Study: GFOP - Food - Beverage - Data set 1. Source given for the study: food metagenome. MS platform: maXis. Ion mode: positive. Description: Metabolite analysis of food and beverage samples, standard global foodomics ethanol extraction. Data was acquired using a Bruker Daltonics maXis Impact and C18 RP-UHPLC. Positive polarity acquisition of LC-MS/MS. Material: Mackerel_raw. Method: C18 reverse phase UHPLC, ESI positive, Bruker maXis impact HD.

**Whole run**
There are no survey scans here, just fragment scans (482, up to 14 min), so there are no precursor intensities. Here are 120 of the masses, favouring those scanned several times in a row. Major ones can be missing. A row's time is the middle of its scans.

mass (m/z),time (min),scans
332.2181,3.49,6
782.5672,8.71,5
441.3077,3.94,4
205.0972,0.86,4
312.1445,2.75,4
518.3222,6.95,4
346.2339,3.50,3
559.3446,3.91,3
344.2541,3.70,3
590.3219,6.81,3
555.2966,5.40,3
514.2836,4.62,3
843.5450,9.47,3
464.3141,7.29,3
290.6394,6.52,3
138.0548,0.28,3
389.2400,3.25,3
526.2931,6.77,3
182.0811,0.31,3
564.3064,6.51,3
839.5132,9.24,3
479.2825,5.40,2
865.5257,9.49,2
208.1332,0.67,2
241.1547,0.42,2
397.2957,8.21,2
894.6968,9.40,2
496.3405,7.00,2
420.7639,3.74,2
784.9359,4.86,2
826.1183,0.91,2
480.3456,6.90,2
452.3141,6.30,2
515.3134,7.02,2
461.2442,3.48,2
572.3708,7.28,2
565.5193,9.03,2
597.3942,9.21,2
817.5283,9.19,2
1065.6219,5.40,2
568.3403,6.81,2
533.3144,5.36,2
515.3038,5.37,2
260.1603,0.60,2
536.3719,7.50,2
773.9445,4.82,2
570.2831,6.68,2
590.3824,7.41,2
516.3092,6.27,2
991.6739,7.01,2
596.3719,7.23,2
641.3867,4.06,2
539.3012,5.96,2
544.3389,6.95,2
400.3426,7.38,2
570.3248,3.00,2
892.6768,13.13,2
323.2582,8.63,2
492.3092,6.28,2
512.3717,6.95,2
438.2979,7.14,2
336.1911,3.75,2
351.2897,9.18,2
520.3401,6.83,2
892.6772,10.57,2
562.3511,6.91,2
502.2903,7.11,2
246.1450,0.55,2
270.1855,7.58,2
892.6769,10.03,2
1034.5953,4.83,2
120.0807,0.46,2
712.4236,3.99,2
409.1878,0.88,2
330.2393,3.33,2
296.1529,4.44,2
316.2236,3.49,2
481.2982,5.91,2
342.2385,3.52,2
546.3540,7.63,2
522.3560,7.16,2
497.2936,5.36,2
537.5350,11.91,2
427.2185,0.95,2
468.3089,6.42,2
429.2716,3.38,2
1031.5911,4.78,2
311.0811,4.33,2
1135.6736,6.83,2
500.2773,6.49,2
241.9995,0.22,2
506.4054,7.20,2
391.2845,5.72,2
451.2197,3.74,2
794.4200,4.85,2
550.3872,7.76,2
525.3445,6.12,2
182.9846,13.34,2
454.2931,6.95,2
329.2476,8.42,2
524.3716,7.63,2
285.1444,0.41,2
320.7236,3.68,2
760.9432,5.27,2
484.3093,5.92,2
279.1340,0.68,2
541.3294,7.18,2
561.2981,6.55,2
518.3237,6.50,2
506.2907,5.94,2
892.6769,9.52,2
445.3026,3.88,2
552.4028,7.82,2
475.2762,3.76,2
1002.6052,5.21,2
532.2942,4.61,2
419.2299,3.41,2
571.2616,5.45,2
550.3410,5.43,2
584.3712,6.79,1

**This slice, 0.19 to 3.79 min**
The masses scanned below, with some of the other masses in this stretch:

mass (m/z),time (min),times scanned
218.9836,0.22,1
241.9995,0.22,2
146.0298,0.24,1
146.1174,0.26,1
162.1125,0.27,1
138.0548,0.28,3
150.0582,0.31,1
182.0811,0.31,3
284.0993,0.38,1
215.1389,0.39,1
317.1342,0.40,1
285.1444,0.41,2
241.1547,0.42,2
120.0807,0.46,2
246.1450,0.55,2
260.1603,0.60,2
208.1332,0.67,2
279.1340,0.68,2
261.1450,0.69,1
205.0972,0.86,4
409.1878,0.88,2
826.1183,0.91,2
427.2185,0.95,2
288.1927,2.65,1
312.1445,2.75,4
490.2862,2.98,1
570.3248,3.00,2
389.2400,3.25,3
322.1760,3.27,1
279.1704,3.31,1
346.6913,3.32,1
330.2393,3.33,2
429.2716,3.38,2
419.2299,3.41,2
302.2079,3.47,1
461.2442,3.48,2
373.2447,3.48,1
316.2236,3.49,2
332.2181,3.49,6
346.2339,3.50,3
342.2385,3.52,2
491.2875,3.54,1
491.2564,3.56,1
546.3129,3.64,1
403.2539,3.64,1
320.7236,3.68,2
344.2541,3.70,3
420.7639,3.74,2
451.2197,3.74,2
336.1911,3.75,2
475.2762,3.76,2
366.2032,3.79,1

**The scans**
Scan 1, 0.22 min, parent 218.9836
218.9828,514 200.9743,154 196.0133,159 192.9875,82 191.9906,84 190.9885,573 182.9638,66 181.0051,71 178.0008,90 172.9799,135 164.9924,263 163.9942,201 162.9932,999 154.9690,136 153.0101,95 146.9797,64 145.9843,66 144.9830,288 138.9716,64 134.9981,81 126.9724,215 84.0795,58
Reads as inorganic or metal-containing ion.

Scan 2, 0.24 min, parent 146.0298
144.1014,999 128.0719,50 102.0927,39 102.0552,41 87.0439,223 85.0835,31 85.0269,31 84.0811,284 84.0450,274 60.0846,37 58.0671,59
No confident formula. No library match.

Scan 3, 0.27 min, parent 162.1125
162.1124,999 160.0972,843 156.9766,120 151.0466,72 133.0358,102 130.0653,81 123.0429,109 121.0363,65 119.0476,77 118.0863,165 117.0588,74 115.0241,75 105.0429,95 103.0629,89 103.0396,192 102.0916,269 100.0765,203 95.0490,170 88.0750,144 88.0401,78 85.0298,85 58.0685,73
Ion formula C7H16NO3+; adduct and structure open. A better scan would help confirm this.
Peak formulas, by exact mass: 88.0401 C3H6NO2+ loss of C4H10O; 88.0750 C4H10NO+ loss of C3H6O2; 95.0490 C6H7O+; 100.0765 C5H10NO+ loss of C2H6O2; 102.0916 C5H12NO+ loss of C2H4O2; 103.0396 C4H7O3+ loss of C3H9N; 118.0863 C5H12NO2+ loss of C2H4O; 162.1124 precursor

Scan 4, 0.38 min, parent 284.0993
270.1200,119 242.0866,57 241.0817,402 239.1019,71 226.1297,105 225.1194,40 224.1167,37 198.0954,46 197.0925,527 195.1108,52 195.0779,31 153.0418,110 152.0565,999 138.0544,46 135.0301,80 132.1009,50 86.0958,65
C10H14N5O5+; most likely C10H13N5O5 as [M+H]+. No structure assigned.
Peak formulas, by exact mass: 135.0301 C5H3N4O+; 138.0544 C7H8NO2+; 152.0565 C5H6N5O+; 153.0418 C7H7NO3+•; 197.0925 C9H13N2O3+ loss of CHN3O2

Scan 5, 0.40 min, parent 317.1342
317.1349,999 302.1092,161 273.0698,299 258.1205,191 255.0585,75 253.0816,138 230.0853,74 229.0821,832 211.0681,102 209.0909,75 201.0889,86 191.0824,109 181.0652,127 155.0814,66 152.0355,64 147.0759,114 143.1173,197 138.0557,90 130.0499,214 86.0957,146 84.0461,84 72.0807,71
Small ions: 155.0814 C7H11N2O2+, 147.0759 C5H11N2O3+, 130.0499 C5H8NO3+, 72.0807 C4H10N+. No confident formula. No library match.

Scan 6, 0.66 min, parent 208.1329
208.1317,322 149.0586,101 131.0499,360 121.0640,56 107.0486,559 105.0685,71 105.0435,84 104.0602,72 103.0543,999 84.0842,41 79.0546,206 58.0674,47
Ion formula C12H18NO2+; adduct and structure open.
Peak formulas, by exact mass: 79.0546 C6H7+; 103.0543 C8H7+; 107.0486 C7H7O+; 121.0640 C8H9O+ loss of C4H9NO; 131.0499 C9H7O+; 208.1317 precursor

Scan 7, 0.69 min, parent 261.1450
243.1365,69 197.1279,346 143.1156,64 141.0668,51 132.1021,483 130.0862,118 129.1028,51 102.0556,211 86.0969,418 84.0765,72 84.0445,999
C11H21N2O5+; most likely C11H20N2O5 as [M+H]+. No structure assigned.
Peak formulas, by exact mass: 84.0445 C4H6NO+; 86.0969 C5H12N+; 102.0556 C4H8NO2+; 129.1028 C6H13N2O+; 130.0862 C6H12NO2+; 132.1021 C6H14NO2+; 141.0668 C6H9N2O2+; 197.1279 C10H17N2O2+ loss of CH2O2 + H2O
Possible structures for C11H20N2O5 [M+H]+ (probability): Glu-Leu, CC(C)CC(NC(=O)C(N)CCC(=O)O)C(=O)O 0.50; glutamylisoleucine, CCC(C)C(NC(=O)C(N)CCC(=O)O)C(=O)O 0.04; none of these 0.46

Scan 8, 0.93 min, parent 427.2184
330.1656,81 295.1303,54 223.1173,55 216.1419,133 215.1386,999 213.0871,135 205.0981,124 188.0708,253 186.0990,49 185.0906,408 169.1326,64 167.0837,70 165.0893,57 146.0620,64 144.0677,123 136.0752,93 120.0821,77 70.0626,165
C19H31N4O7+; most likely C19H30N4O7 as [M+H]+. No structure assigned.
Peak formulas, by exact mass: 136.0752 C8H10NO+; 144.0677 C9H8N2+•; 169.1326 C9H17N2O+; 188.0708 C11H10NO2+; 205.0981 C11H13N2O2+; 213.0871 C9H13N2O4+; 215.1386 C10H19N2O3+; 223.1173 C9H19O6+; 330.1656 C14H24N3O6+ loss of C5H7NO
Possible structures for C19H30N4O7 [M+H]+ (probability): CC(C)C(NC(=O)C1CCCN1C(=O)C(CC(=O)O)NC(=O)C1CCCN1)C(=O)O (in silico) 0.18; none of these 0.82

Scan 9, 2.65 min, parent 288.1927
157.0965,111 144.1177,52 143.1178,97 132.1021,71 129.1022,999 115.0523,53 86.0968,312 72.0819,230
C13H26N3O4+; most likely C13H25N3O4 as [M+H]+. No structure assigned.
Peak formulas, by exact mass: 86.0968 C5H12N+; 129.1022 C6H13N2O+; 132.1021 C6H14NO2+; 143.1178 C7H15N2O+; 157.0965 C7H13N2O2+
Possible structures for C13H25N3O4 [M+H]+ (probability): Gly-Val-Leu, CC(C)CC(NC(=O)C(NC(=O)CN)C(C)C)C(=O)O 0.32; Gly-Val-Ile, CCC(C)C(NC(=O)C(NC(=O)CN)C(C)C)C(=O)O 0.07; none of these 0.61

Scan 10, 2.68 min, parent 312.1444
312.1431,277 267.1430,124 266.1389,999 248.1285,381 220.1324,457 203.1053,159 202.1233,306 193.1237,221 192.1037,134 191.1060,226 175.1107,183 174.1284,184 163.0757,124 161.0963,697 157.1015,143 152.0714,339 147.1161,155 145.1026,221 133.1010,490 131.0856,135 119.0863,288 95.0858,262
Level 2: 3-Pyrrolidineacetic acid, 2-carboxy-4-[(1Z,3E,5R)-5-carboxy-1-methyl-1,3-hexadien-1-yl]-, (2S,3S,4S)- | C15H21NO6 | [M+H]+ | C(=CC(C)C(=O)O)C=C(C)C1CNC(C(=O)O)C1CC(=O)O.
Peak formulas, by exact mass: 95.0858 C7H11+; 119.0863 C9H11+; 131.0856 C10H11+; 133.1010 C10H13+; 147.1161 C11H15+; 152.0714 C8H10NO2+; 157.1015 C12H13+; 161.0963 C11H13O+; 163.0757 C10H11O2+; 174.1284 C12H16N+; 175.1107 C12H15O+; 191.1060 C12H15O2+; 202.1233 C13H16NO+; 220.1324 C13H18NO2+ loss of C2H4O4; 248.1285 C14H18NO3+ loss of CH2O2 + H2O; 266.1389 C14H20NO4+ loss of CH2O2; 312.1431 precursor

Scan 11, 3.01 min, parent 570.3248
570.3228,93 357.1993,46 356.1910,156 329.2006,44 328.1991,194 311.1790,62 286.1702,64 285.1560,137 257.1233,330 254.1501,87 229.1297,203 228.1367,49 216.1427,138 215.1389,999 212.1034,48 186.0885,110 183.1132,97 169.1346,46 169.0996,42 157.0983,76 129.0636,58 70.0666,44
C25H44N7O8+; most likely C25H43N7O8 as [M+H]+. No structure assigned.
Peak formulas, by exact mass: 183.1132 C9H15N2O2+; 212.1034 C9H14N3O3+; 215.1389 C10H19N2O3+; 229.1297 C9H17N4O3+; 254.1501 C12H20N3O3+; 257.1233 C9H21O8+; 285.1560 C12H21N4O4+; 357.1993 C12H29N4O8+; 570.3228 precursor
Possible structures for C25H43N7O8 [M+H]+ (probability): CC(N)C(=O)NCC(=O)NCC(=O)NC(C)C(=O)NC(C(=O)N1CCCC1C(=O)NC(C(=O)O)C(C)C)C(C)C (in silico) 0.07; CC(NC(=O)CN)C(=O)NCC(=O)NC(C)C(=O)NC(C(=O)N1CCCC1C(=O)NC(C(=O)O)C(C)C)C(C)C (in silico) 0.03; none of these 0.90

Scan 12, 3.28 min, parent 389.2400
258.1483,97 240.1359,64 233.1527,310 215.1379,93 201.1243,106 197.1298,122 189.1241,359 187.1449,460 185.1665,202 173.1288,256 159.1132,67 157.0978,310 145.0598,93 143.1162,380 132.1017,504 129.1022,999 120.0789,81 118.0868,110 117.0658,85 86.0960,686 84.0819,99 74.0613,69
C17H33N4O6+; most likely C17H32N4O6 as [M+H]+. No structure assigned.
Peak formulas, by exact mass: 86.0960 C5H12N+; 117.0658 C4H9N2O2+; 118.0868 C5H12NO2+; 129.1022 C6H13N2O+; 132.1017 C6H14NO2+; 145.0598 C5H9N2O3+; 157.0978 C7H13N2O2+; 159.1132 C7H15N2O2+; 173.1288 C8H17N2O2+; 187.1449 C9H19N2O2+; 189.1241 C8H17N2O3+; 201.1243 C9H17N2O3+; 233.1527 C15H21O2+; 258.1483 C16H20NO2+
Possible structures for C17H32N4O6 [M+H]+ (probability): CC(C)CC(NC(=O)C(NC(=O)C(NC(=O)CN)C(C)C)C(C)O)C(=O)O (in silico) 0.09; CCC(C)C(NC(=O)C(NC(=O)C(NC(=O)CN)C(C)C)C(C)O)C(=O)O (in silico) 0.05; none of these 0.86

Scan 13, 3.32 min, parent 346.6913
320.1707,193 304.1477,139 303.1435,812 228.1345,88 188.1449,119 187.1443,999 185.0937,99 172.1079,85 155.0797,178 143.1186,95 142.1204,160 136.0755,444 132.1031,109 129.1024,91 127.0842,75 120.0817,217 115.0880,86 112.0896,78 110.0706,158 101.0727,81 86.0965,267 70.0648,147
Small ions: 136.0755 C8H10NO+, 129.1024 C6H13N2O+, 86.0965 C5H12N+, 70.0648 C4H8N+. No confident formula. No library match.

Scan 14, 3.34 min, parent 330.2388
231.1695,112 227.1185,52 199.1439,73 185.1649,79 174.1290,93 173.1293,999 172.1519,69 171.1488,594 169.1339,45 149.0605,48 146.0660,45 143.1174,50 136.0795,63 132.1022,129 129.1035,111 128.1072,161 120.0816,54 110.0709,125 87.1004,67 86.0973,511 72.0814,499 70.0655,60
C16H32N3O4+; most likely C16H31N3O4 as [M+H]+. No structure assigned.
Peak formulas, by exact mass: 70.0655 C4H8N+; 72.0814 C4H10N+; 86.0973 C5H12N+; 110.0709 C5H8N3+; 120.0816 C8H10N+; 128.1072 C7H14NO+; 132.1022 C6H14NO2+; 143.1174 C7H15N2O+; 149.0605 C9H9O2+; 169.1339 C9H17N2O+; 171.1488 C9H19N2O+; 173.1293 C8H17N2O2+; 185.1649 C10H21N2O+; 199.1439 C10H19N2O2+; 231.1695 C11H23N2O3+ loss of C5H9NO

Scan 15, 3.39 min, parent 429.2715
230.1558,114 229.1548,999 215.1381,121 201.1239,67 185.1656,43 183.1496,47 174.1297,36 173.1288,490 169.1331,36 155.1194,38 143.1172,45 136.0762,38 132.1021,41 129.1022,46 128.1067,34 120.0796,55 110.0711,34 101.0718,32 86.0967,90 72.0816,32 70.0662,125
C20H37N4O6+; most likely C20H36N4O6 as [M+H]+. No structure assigned.
Peak formulas, by exact mass: 86.0967 C5H12N+; 129.1022 C6H13N2O+; 132.1021 C6H14NO2+; 143.1172 C7H15N2O+; 173.1288 C8H17N2O2+; 183.1496 C10H19N2O+; 185.1656 C10H21N2O+; 201.1239 C9H17N2O3+; 215.1381 C10H19N2O3+; 229.1548 C11H21N2O3+
Possible structures for C20H36N4O6 [M+H]+ (probability): CCC(C)C(NC(=O)C1CCCN1C(=O)C(NC(=O)C(N)C(C)O)C(C)C)C(=O)O (in silico) 0.07; CC(C)CC(NC(=O)C1CCCN1C(=O)C(NC(=O)C(N)C(C)O)C(C)C)C(=O)O (in silico) 0.06; none of these 0.87

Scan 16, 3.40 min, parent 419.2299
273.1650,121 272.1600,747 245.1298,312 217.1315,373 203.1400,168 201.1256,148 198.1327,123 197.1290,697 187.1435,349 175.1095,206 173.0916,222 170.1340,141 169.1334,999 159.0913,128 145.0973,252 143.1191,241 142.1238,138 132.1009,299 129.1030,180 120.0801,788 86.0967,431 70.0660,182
C21H31N4O5+; most likely C21H30N4O5 as [M+H]+. No structure assigned.
Peak formulas, by exact mass: 70.0660 C4H8N+; 86.0967 C5H12N+; 120.0801 C8H10N+; 129.1030 C6H13N2O+; 145.0973 C6H13N2O2+; 159.0913 C10H11N2+; 169.1334 C9H17N2O+; 173.0916 C7H13N2O3+; 175.1095 C10H13N3+•; 187.1435 C9H19N2O2+; 197.1290 C10H17N2O2+; 201.1256 C12H15N3+•; 272.1600 C12H22N3O4+
Possible structures for C21H30N4O5 [M+H]+ (probability): CC(C)C(NC(=O)C1CCCN1C(=O)C(N)Cc1ccccc1)C(=O)NCC(=O)O (in silico) 0.23; none of these 0.77

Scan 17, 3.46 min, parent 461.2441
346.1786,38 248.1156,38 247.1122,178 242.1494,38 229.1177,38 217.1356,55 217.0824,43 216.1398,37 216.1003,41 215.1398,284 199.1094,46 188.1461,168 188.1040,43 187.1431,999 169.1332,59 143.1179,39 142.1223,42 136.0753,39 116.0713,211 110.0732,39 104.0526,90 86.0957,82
C20H37N4O6S+; most likely C20H36N4O6S as [M+H]+. No structure assigned.
Peak formulas, by exact mass: 86.0957 C5H12N+; 104.0526 C4H10NS+; 116.0713 C5H10NO2+; 142.1223 C8H16NO+; 169.1332 C9H17N2O+; 187.1431 C9H19N2O2+; 215.1398 C10H19N2O3+; 217.0824 C8H13N2O5+; 247.1122 C18H15O+

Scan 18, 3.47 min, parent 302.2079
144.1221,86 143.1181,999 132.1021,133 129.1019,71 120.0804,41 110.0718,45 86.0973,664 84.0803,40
C14H28N3O4+; most likely C14H27N3O4 as [M+H]+. No structure assigned.
Peak formulas, by exact mass: 86.0973 C5H12N+; 110.0718 C5H8N3+; 120.0804 C8H10N+; 129.1019 C6H13N2O+; 132.1021 C6H14NO2+; 143.1181 C7H15N2O+
Possible structures for C14H27N3O4 [M+H]+ (probability): Gly-Ile-Ile, CCC(C)C(NC(=O)C(NC(=O)CN)C(C)CC)C(=O)O 0.17; Gly-Leu-Ile, CCC(C)C(NC(=O)C(CC(C)C)NC(=O)CN)C(=O)O 0.05; Gly-Ile-Leu, CCC(C)C(NC(=O)CN)C(=O)NC(CC(C)C)C(=O)O 0.04; none of these 0.74

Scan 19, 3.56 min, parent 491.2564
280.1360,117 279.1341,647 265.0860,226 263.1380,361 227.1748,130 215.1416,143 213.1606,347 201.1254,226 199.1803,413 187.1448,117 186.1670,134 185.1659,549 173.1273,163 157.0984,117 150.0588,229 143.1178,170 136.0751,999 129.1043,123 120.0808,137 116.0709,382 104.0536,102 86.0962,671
Small ions: 143.1178 C7H15N2O+, 120.0808 C8H10N+, 116.0709 C5H10NO2+, 86.0962 C5H12N+. No confident formula. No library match.

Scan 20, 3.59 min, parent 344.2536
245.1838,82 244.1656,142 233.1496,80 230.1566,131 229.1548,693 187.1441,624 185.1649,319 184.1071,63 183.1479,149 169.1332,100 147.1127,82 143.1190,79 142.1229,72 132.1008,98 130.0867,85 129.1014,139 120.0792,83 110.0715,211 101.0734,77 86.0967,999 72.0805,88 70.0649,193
C17H34N3O4+; most likely C17H33N3O4 as [M+H]+. No structure assigned.
Peak formulas, by exact mass: 70.0649 C4H8N+; 72.0805 C4H10N+; 86.0967 C5H12N+; 110.0715 C5H8N3+; 129.1014 C6H13N2O+; 130.0867 C6H12NO2+; 142.1229 C8H16NO+; 147.1127 C6H15N2O2+; 169.1332 C9H17N2O+; 184.1071 C8H14N3O2+; 185.1649 C10H21N2O+; 187.1441 C9H19N2O2+; 229.1548 C11H21N2O3+; 233.1496 C10H21N2O4+; 244.1656 C11H22N3O3+

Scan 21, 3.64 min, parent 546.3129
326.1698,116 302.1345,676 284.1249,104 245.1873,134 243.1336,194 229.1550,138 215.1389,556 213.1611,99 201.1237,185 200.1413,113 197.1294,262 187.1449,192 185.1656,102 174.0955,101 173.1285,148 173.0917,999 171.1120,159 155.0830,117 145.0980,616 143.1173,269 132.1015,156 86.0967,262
Best ion formula, uncertain: C24H44N5O9+.
Peak formulas, by exact mass: 86.0967 C5H12N+; 132.1015 C6H14NO2+; 143.1173 C7H15N2O+; 145.0980 C6H13N2O2+; 171.1120 C8H15N2O2+; 173.0917 C7H13N2O3+; 173.1285 C8H17N2O2+; 185.1656 C10H21N2O+; 187.1449 C9H19N2O2+; 197.1294 C10H17N2O2+; 201.1237 C9H17N2O3+; 215.1389 C10H19N2O3+; 229.1550 C11H21N2O3+; 243.1336 C11H19N2O4+; 284.1249 C12H18N3O5+; 302.1345 C12H20N3O6+

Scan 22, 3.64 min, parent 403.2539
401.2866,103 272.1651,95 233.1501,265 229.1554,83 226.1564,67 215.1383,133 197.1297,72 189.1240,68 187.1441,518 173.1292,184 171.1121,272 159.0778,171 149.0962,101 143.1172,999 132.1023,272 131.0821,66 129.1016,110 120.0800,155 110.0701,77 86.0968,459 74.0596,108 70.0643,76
C18H35N4O6+; most likely C18H34N4O6 as [M+H]+. No structure assigned.
Peak formulas, by exact mass: 70.0643 C4H8N+; 74.0596 C3H8NO+; 86.0968 C5H12N+; 120.0800 C8H10N+; 129.1016 C6H13N2O+; 131.0821 C5H11N2O2+; 132.1023 C6H14NO2+; 143.1172 C7H15N2O+; 149.0962 C10H13O+; 171.1121 C8H15N2O2+; 173.1292 C8H17N2O2+; 187.1441 C9H19N2O2+; 189.1240 C8H17N2O3+; 215.1383 C10H19N2O3+; 229.1554 C11H21N2O3+; 233.1501 C10H21N2O4+; 272.1651 C17H22NO2+
Possible structures for C18H34N4O6 [M+H]+ (probability): CC(C)CC(NC(=O)C(NC(=O)C(CC(C)C)NC(=O)CN)C(C)O)C(=O)O (in silico) 0.07; CCC(C)C(NC(=O)CN)C(=O)NC(C(=O)NC(CC(C)C)C(=O)O)C(C)O (in silico) 0.03; CCC(C)C(NC(=O)C(NC(=O)C(CC(C)C)NC(=O)CN)C(C)O)C(=O)O (in silico) 0.03; none of these 0.87

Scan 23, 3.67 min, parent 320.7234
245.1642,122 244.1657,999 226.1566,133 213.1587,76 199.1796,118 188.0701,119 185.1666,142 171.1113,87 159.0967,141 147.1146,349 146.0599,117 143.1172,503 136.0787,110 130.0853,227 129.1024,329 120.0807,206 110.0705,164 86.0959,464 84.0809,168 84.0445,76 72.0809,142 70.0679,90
Small ions: 120.0807 C8H10N+, 86.0959 C5H12N+, 84.0809 C5H10N+, 84.0445 C4H6NO+, 72.0809 C4H10N+. No confident formula. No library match.

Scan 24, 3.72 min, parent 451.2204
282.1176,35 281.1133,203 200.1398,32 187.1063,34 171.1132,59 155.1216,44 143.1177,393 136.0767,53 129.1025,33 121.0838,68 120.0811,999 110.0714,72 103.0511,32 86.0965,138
C21H31N4O7+; most likely C21H30N4O7 as [M+H]+. No structure assigned.
Peak formulas, by exact mass: 86.0965 C5H12N+; 110.0714 C5H8N3+; 120.0811 C8H10N+; 136.0767 C8H10NO+; 143.1177 C7H15N2O+; 171.1132 C8H15N2O2+; 281.1133 C13H17N2O5+

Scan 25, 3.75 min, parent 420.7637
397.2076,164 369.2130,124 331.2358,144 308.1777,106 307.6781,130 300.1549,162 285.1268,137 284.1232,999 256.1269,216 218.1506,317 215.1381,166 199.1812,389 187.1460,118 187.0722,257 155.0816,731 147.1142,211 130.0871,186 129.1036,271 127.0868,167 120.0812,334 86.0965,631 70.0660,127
Small ions: 155.0816 C7H11N2O2+, 127.0868 C6H11N2O+, 120.0812 C8H10N+, 86.0965 C5H12N+. No confident formula. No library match.

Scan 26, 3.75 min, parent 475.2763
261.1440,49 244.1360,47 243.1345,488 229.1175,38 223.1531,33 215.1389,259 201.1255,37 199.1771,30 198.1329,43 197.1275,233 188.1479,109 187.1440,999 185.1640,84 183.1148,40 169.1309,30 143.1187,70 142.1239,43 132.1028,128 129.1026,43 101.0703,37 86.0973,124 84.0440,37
Ion formula C21H39N4O8+; adduct and structure open.
Peak formulas, by exact mass: 86.0973 C5H12N+; 129.1026 C6H13N2O+; 132.1028 C6H14NO2+; 143.1187 C7H15N2O+; 185.1640 C10H21N2O+; 187.1440 C9H19N2O2+; 197.1275 C10H17N2O2+; 215.1389 C10H19N2O3+; 243.1345 C11H19N2O4+; 261.1440 C11H21N2O5+

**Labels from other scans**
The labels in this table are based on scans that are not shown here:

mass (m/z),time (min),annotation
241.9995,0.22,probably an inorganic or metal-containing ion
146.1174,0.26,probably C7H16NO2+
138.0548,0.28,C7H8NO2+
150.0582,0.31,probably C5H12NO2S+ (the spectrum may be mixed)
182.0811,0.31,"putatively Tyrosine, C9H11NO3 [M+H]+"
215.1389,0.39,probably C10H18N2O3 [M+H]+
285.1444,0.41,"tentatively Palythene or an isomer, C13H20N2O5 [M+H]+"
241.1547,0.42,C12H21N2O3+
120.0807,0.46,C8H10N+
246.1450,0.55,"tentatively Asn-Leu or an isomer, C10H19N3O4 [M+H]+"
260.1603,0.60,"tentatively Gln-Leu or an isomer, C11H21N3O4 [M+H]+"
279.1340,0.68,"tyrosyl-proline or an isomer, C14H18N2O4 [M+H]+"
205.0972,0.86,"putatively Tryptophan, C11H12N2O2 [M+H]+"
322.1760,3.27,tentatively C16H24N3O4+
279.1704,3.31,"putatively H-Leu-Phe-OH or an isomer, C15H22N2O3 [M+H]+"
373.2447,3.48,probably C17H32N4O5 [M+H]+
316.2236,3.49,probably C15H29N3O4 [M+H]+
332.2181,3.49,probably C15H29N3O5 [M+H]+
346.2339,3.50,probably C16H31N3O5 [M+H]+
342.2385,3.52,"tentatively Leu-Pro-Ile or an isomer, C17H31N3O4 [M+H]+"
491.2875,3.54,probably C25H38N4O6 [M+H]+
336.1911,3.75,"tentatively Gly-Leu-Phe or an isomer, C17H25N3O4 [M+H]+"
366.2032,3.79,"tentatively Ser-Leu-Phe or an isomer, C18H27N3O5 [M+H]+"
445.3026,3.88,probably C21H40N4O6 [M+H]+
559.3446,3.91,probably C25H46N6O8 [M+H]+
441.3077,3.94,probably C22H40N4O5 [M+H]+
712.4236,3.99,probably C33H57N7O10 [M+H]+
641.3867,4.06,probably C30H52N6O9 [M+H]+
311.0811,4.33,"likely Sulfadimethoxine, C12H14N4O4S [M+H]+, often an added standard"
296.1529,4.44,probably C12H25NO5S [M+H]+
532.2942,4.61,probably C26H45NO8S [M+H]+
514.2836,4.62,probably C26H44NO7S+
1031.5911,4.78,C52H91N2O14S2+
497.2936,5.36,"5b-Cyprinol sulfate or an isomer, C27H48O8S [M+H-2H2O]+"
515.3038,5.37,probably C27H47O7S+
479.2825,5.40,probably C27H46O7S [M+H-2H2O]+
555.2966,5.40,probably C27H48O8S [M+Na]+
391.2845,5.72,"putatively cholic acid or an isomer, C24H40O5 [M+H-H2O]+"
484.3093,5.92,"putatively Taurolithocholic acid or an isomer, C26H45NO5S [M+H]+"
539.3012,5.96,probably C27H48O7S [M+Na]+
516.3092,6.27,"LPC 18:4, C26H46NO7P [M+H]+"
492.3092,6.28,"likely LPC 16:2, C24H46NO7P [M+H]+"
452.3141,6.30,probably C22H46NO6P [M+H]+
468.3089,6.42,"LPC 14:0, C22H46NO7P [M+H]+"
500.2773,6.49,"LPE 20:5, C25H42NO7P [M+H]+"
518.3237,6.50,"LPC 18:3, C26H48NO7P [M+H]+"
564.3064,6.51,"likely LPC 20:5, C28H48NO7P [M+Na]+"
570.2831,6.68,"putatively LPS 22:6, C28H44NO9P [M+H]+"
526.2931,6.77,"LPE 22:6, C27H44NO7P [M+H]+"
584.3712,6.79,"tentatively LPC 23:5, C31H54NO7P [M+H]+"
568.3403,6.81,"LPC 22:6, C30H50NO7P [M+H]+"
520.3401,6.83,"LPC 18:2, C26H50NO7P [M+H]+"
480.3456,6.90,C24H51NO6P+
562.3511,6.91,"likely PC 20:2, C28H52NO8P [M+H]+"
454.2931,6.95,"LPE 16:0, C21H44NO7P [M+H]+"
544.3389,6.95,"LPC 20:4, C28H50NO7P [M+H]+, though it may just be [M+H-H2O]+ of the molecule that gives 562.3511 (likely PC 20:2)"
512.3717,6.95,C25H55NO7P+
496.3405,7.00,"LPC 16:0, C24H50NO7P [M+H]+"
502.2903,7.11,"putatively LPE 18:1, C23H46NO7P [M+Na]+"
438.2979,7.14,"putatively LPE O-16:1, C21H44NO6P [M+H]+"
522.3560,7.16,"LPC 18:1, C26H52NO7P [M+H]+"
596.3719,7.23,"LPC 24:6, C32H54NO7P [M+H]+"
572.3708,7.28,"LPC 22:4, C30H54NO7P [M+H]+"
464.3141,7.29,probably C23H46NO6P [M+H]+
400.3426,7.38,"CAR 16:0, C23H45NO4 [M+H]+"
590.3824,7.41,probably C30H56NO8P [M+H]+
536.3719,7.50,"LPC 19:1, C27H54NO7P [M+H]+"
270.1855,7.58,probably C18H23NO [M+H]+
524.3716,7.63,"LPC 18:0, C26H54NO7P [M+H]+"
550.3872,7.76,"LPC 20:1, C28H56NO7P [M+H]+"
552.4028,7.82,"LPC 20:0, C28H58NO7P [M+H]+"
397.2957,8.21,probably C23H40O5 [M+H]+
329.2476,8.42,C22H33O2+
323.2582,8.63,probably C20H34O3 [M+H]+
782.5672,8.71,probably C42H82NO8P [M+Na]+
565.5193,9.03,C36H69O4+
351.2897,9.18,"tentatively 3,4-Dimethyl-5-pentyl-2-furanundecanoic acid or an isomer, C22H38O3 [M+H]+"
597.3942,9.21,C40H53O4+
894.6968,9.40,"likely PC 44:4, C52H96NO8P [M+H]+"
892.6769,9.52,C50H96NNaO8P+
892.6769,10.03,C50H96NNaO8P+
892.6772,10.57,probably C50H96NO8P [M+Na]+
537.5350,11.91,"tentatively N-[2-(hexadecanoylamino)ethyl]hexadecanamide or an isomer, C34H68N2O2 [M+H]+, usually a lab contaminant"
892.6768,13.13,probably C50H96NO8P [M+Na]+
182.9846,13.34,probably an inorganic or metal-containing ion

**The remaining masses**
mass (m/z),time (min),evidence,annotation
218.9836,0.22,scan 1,probably an inorganic or metal-containing ion
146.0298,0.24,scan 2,unknown
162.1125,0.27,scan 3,probably C7H16NO3+
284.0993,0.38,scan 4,probably C10H13N5O5 [M+H]+
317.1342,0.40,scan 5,unknown
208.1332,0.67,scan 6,C12H18NO2+
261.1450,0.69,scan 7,probably C11H20N2O5 [M+H]+
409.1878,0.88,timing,probably [2M+H]+ of the molecule that gives 205.0972 (putatively Tryptophan)
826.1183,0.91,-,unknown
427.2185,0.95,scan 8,probably C19H30N4O7 [M+H]+
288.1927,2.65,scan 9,probably C13H25N3O4 [M+H]+
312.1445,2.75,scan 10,"putatively 3-Pyrrolidineacetic acid, 2-carboxy-4-[(1Z,3E,5R)-5-carboxy-1-methyl-1,3-hexadien-1-yl]-, (2S,3S,4S)-, C15H21NO6 [M+H]+"
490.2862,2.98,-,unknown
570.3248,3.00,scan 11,probably C25H43N7O8 [M+H]+
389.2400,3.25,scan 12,probably C17H32N4O6 [M+H]+
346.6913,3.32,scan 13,unknown
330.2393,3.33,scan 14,probably C16H31N3O4 [M+H]+
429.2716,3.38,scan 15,probably C20H36N4O6 [M+H]+
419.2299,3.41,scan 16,probably C21H30N4O5 [M+H]+
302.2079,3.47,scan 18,probably C14H27N3O4 [M+H]+
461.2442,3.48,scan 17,probably C20H36N4O6S [M+H]+
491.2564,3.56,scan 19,unknown
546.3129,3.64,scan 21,tentatively C24H44N5O9+
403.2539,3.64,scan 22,probably C18H34N4O6 [M+H]+
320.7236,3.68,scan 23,unknown
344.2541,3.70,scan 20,probably C17H33N3O4 [M+H]+
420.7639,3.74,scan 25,unknown
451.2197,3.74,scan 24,probably C21H30N4O7 [M+H]+
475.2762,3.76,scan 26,C21H39N4O8+
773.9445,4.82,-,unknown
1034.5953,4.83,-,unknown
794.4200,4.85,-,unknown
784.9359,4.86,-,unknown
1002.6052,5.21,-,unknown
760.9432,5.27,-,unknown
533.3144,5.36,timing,probably [M+H]+ of the molecule that gives 555.2966 (C27H48O8S)
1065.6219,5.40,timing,probably [2M+H]+ of the molecule that gives 497.2936 (5b-Cyprinol sulfate or an isomer)
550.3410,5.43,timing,probably [M+NH4]+ of the molecule that gives 497.2936 (5b-Cyprinol sulfate or an isomer)
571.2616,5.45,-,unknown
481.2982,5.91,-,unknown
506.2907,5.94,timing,probably [M+Na]+ of the molecule that gives 484.3093 (putatively Taurolithocholic acid or an isomer)
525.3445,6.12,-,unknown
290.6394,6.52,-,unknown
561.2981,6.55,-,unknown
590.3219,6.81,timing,probably [M+Na]+ of the molecule that gives 568.3403 (LPC 22:6)
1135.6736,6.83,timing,probably [2M+H]+ of the molecule that gives 568.3403 (LPC 22:6)
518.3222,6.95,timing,probably [M+Na]+ of the molecule that gives 496.3405 (LPC 16:0)
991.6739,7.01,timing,probably [2M+H]+ of the molecule that gives 496.3405 (LPC 16:0)
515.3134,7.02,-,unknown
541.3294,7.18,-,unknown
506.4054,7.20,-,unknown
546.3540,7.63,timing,probably [M+Na]+ of the molecule that gives 524.3716 (LPC 18:0)
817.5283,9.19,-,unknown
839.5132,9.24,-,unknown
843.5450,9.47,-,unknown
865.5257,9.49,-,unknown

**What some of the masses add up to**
- At 0.86 min, 2 masses probably come from one molecule, putatively Tryptophan (C11H12N2O2): 205.0972 [M+H]+ and 409.1878 [2M+H]+.
- At 5.36 min, 3 masses probably come from one molecule, 5b-Cyprinol sulfate or an isomer (C27H48O8S): 497.2936 [M+H-2H2O]+, 550.3410 [M+NH4]+ and 1065.6219 [2M+H]+.
- At 5.40 min, 2 masses probably come from one molecule, C27H48O8S: 555.2966 [M+Na]+ and 533.3144 [M+H]+.
- At 5.92 min, 2 masses probably come from one molecule, putatively Taurolithocholic acid or an isomer (C26H45NO5S): 484.3093 [M+H]+ and 506.2907 [M+Na]+.
- At 6.81 min, 3 masses probably come from one molecule, LPC 22:6 (C30H50NO7P): 568.3403 [M+H]+, 590.3219 [M+Na]+ and 1135.6736 [2M+H]+.
- At 7.00 min, 3 masses probably come from one molecule, LPC 16:0 (C24H50NO7P): 496.3405 [M+H]+, 518.3222 [M+Na]+ and 991.6739 [2M+H]+.
- At 7.63 min, 2 masses probably come from one molecule, LPC 18:0 (C26H54NO7P): 524.3716 [M+H]+ and 546.3540 [M+Na]+.